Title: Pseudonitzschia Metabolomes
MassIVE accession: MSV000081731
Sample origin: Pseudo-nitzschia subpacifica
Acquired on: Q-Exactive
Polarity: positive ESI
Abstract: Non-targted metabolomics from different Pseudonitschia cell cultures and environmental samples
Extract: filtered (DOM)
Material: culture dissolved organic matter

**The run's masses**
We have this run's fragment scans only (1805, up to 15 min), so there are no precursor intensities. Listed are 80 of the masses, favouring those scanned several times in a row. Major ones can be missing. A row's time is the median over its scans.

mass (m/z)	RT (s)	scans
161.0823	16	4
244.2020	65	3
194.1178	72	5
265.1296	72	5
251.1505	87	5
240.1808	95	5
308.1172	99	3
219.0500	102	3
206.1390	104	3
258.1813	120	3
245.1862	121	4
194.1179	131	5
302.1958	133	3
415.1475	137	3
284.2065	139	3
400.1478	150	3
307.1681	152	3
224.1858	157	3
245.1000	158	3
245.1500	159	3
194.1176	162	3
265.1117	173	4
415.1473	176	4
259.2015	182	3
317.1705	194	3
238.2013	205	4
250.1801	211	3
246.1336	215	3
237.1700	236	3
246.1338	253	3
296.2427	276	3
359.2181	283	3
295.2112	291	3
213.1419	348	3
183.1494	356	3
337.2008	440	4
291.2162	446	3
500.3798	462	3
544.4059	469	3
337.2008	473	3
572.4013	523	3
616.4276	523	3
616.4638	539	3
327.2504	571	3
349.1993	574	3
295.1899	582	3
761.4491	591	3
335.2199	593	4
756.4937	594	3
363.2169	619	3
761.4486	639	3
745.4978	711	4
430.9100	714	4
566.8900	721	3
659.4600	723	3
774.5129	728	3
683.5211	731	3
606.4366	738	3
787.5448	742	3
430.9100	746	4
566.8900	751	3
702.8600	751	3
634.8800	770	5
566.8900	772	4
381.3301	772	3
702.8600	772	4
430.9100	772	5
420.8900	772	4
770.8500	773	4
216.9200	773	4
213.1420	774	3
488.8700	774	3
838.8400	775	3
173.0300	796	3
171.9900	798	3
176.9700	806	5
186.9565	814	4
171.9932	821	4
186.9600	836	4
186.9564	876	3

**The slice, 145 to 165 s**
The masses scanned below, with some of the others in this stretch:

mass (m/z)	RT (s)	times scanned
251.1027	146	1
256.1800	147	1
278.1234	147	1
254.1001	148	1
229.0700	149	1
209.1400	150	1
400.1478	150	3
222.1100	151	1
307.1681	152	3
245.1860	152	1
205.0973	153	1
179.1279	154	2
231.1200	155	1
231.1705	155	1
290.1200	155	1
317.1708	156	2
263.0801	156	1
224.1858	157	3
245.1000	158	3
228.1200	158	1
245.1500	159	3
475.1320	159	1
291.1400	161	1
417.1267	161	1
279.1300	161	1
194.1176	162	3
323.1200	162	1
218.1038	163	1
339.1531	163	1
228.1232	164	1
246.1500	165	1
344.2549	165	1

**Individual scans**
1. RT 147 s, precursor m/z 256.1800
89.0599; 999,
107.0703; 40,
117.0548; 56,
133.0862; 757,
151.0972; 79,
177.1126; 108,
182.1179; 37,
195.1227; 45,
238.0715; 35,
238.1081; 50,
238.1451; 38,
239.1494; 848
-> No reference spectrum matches. No confident formula.

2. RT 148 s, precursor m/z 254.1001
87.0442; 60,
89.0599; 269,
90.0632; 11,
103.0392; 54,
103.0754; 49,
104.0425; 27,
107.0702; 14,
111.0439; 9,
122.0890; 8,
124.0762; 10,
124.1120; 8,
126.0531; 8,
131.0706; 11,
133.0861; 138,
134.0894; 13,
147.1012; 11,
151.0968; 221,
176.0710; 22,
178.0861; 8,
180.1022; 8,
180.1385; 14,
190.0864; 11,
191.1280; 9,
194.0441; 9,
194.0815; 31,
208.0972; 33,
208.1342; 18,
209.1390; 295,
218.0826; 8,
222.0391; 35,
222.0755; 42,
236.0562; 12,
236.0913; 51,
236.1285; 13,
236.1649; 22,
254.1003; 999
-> Best ion formula, uncertain: C10H17NNaO5+. Another ion of the same compound would help confirm this. Estimated probability 0.58.
Peak formulas, by exact mass:
  87.0442 C4H7O2+
  89.0599 C4H9O2+
  103.0392 C4H7O3+
  103.0754 C5H11O2+
  107.0702 C4H11O3+
  133.0861 C6H13O3+
  151.0968 C6H15O4+
  176.0710 C10H10NO2+
  194.0815 C10H12NO3+
  254.1003 precursor

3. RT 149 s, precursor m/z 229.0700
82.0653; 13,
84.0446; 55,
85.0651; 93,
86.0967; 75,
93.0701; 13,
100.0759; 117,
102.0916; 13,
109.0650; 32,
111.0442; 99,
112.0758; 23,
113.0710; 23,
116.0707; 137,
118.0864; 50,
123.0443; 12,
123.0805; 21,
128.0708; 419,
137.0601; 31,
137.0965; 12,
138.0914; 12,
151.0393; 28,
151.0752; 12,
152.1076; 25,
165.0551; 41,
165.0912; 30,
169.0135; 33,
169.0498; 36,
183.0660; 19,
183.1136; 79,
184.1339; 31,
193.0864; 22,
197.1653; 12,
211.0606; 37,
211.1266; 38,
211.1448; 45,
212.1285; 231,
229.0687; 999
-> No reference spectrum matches. No confident formula. Low-mass fragments fit 169.0498 C8H9O4+, 137.0601 C8H9O2+, 123.0805 C8H11O+, 113.0710 C5H9N2O+, 111.0442 C6H7O2+, 109.0650 C7H9O+, 85.0651 C5H9O+, 84.0446 C4H6NO+.

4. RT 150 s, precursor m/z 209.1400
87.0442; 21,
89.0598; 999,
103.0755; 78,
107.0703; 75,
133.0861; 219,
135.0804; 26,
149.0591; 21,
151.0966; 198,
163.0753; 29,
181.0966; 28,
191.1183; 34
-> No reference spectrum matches. No confident formula. Low-mass fragments fit 151.0966 C6H15O4+, 133.0861 C6H13O3+, 107.0703 C4H11O3+, 103.0755 C5H11O2+, 89.0598 C4H9O2+. Possible markers: 133.0861 (polyethylene glycol unit), 89.0598 (polyethylene glycol unit).

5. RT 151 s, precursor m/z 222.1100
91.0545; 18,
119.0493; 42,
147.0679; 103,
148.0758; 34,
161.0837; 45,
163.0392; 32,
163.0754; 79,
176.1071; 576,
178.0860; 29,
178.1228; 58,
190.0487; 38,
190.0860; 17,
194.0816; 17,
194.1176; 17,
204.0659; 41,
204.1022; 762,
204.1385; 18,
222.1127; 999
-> Ion C12H16NO3+, likely [M+H]+ of C12H15NO3; structure open. Estimated probability 0.80.
Peak formulas, by exact mass:
  119.0493 C8H7O+
  147.0679 C9H9NO+•
  148.0758 C9H10NO+ loss of C3H6O2
  163.0392 C9H7O3+ loss of C3H9N
  163.0754 C10H11O2+ loss of C2H5NO
  176.1071 C11H14NO+ loss of CH2O2
  178.1228 C11H16NO+ loss of CO2
  204.1022 C12H14NO2+ loss of H2O
  222.1127 precursor

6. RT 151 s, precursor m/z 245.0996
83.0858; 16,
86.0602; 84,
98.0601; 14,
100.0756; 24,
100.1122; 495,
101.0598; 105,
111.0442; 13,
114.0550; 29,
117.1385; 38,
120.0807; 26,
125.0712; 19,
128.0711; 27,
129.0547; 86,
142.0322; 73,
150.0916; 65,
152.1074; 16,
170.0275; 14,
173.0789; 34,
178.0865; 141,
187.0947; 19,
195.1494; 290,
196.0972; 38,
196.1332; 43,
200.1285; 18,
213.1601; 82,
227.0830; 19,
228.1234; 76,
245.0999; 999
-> Best ion formula, uncertain: C9H18NaO6+. Another ion of the same compound would help confirm this.

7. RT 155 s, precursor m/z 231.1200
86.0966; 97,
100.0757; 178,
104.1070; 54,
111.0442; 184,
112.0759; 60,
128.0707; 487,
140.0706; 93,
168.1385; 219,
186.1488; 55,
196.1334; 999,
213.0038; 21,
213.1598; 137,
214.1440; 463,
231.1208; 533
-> The ion is C9H20NaO5+. Another ion of the same compound would help confirm this. Much of the strong signal is not assigned to this ion.

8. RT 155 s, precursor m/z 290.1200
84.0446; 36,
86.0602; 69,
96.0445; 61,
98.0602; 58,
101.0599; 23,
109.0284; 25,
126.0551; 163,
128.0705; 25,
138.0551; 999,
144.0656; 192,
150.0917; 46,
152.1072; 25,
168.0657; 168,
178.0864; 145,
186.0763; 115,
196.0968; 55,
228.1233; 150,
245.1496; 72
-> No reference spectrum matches. No confident formula. Low-mass fragments fit 138.0551 C7H8NO2+, 126.0551 C6H8NO2+, 98.0602 C5H8NO+, 96.0445 C5H6NO+, 86.0602 C4H8NO+.

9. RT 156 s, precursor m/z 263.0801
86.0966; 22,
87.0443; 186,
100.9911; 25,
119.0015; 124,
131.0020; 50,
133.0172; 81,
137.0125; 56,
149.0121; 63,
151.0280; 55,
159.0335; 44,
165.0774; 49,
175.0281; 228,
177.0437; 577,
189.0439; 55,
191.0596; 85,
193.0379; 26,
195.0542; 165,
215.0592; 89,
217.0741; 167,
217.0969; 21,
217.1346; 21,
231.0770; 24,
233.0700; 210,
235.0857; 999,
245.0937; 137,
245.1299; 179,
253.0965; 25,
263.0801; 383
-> Reads as metal adduct ion. Estimated probability 0.70.

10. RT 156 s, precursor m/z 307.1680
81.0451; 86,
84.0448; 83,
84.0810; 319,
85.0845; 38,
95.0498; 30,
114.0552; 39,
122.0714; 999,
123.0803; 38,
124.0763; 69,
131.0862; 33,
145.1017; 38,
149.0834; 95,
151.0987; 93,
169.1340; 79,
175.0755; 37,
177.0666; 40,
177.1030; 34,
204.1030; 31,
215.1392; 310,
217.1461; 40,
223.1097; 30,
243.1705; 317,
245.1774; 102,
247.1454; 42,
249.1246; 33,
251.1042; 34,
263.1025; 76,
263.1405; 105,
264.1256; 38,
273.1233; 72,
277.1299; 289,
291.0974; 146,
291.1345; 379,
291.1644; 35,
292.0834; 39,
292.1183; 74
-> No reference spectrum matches. No confident formula. Low-mass fragments fit 169.1340 C9H17N2O+, 122.0714 C6H8N3+, 84.0810 C5H10N+, 84.0448 C4H6NO+, 81.0451 C4H5N2+. Possible markers: 84.0810 (lysine or pipecolate immonium).

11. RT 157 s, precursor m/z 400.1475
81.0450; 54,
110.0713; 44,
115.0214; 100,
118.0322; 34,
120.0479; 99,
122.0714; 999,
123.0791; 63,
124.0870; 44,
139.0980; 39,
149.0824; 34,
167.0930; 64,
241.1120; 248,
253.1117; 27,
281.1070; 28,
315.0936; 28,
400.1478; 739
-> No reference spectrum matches. No confident formula. Low-mass fragments fit 167.0930 C7H11N4O+, 122.0714 C6H8N3+, 81.0450 C4H5N2+.

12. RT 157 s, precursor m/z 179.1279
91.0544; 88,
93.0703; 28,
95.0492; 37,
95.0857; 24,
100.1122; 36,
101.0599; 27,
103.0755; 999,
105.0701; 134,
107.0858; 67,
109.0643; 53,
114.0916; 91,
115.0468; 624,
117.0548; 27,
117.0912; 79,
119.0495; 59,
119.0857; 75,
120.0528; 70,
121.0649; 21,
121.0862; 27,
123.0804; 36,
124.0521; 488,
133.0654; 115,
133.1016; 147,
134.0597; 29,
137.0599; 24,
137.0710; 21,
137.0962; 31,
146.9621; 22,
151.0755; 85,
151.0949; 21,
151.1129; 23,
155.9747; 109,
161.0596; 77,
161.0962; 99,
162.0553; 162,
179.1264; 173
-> Ion C8H19O4+, likely [M+H]+ of C8H18O4; structure open. Much of the strong signal is not assigned to this ion.

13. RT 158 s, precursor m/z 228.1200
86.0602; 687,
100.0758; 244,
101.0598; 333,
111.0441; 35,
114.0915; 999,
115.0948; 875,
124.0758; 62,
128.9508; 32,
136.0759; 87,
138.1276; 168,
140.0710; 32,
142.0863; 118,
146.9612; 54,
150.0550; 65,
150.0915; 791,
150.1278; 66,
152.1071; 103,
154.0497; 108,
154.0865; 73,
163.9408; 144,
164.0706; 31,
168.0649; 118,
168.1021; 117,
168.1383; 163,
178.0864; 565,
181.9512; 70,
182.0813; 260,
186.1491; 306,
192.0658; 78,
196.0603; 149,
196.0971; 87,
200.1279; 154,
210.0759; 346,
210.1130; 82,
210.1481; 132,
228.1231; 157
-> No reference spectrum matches. No confident formula. Low-mass fragments fit 154.0865 C8H12NO2+, 154.0497 C7H8NO3+, 114.0915 C6H12NO+, 101.0598 C5H9O2+, 100.0758 C5H10NO+, 86.0602 C4H8NO+.

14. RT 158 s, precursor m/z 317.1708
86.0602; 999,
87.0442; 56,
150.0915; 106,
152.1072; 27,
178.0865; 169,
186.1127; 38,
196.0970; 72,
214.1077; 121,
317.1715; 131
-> [M+H]+ of C14H24N2O6; best candidate, uncertain: 4-{5-[(3-carboxypropyl)carbamoyl]pentanamido}butanoic acid, O=C(O)CCCNC(=O)CCCCC(=O)NCCCC(=O)O. Estimated probability 0.57. Class: Carboxylic acids and derivatives.
Possible structures for C14H24N2O6 [M+H]+ (probability):
  4-{5-[(3-carboxypropyl)carbamoyl]pentanamido}butanoic acid, O=C(O)CCCNC(=O)CCCCC(=O)NCCCC(=O)O 57%
  something else 43%
Peak formulas, by exact mass:
  86.0602 C4H8NO+
  87.0442 C4H7O2+
  150.0915 C9H12NO+
  196.0970 C10H14NO3+
  214.1077 C10H16NO4+
  317.1715 precursor

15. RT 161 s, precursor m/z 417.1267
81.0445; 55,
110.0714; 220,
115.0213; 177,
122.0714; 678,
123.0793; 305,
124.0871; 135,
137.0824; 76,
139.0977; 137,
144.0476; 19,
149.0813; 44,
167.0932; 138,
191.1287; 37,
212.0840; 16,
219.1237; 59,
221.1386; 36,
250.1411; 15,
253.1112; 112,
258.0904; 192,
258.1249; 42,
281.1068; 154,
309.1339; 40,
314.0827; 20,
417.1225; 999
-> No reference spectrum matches. Tentative formulas, best first: C16H25N4O5S2+ 0.29. Low-mass fragments fit 167.0932 C7H11N4O+, 149.0813 C6H13O4+, 139.0977 C6H11N4+, 137.0824 C6H9N4+, 124.0871 C6H10N3+, 122.0714 C6H8N3+, 110.0714 C5H8N3+, 81.0445 C4H5N2+. Possible markers: 110.0714 (histidine immonium).

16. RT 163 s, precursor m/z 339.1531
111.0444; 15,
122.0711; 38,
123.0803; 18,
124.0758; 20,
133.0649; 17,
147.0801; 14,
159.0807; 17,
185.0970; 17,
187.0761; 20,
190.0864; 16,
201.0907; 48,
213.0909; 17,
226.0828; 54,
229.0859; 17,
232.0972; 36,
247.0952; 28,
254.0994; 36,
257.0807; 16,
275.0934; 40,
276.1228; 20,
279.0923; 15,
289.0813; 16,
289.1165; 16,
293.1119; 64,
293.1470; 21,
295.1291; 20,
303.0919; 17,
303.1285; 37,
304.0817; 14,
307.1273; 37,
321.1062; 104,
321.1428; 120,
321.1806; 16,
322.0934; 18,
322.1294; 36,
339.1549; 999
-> Ion C14H24N2NaO6+, likely [M+Na]+ of C14H24N2O6; structure open. Estimated probability 0.89. Class: Carboxylic acids and derivatives. Another ion of the same compound would help confirm this.
Peak formulas, by exact mass:
  111.0444 C6H7O2+
  123.0803 C8H11O+
  124.0758 C7H10NO+
  133.0649 C9H9O+
  147.0801 C10H11O+
  159.0807 C11H11O+
  185.0970 C13H13O+
  187.0761 C12H11O2+
  190.0864 C11H12NO2+
  201.0907 C13H13O2+
  232.0972 C13H14NO3+
  247.0952 C12H16NaO4+ loss of C2H8N2O2
  254.0994 C10H17NNaO5+ loss of C4H7NO
  293.1119 C12H18N2NaO5+ loss of C2H6O
  293.1470 C13H22N2NaO4+ loss of CH2O2
  307.1273 C13H20N2NaO5+ loss of CH4O
  321.1428 C14H22N2NaO5+ loss of H2O
  339.1549 precursor

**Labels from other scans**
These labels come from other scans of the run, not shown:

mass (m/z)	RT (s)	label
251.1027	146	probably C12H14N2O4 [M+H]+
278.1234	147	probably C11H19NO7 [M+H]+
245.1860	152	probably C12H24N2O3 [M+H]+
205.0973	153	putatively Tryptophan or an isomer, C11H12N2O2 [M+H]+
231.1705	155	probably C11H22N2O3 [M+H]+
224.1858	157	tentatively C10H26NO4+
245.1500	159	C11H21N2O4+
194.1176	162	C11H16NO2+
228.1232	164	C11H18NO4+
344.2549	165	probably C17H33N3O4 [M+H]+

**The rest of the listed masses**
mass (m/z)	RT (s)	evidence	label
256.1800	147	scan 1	unknown
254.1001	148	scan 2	tentatively C10H17NNaO5+
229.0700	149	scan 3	unknown
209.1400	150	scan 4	unknown
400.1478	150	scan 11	unknown
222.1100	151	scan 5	probably C12H15NO3 [M+H]+
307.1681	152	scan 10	unknown
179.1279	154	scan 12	probably C8H18O4 [M+H]+ (the spectrum may be mixed)
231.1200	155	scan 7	probably C9H20NaO5+ (the spectrum may be mixed)
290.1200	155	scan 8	unknown
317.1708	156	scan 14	tentatively 4-{5-[(3-carboxypropyl)carbamoyl]pentanamido}butanoic acid, C14H24N2O6 [M+H]+
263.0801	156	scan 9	probably a metal adduct ion
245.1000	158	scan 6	tentatively C9H18NaO6+
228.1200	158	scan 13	unknown
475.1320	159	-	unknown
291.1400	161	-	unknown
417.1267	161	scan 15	unknown
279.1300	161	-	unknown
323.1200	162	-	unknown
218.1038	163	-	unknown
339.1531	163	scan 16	probably C14H24N2O6 [M+Na]+
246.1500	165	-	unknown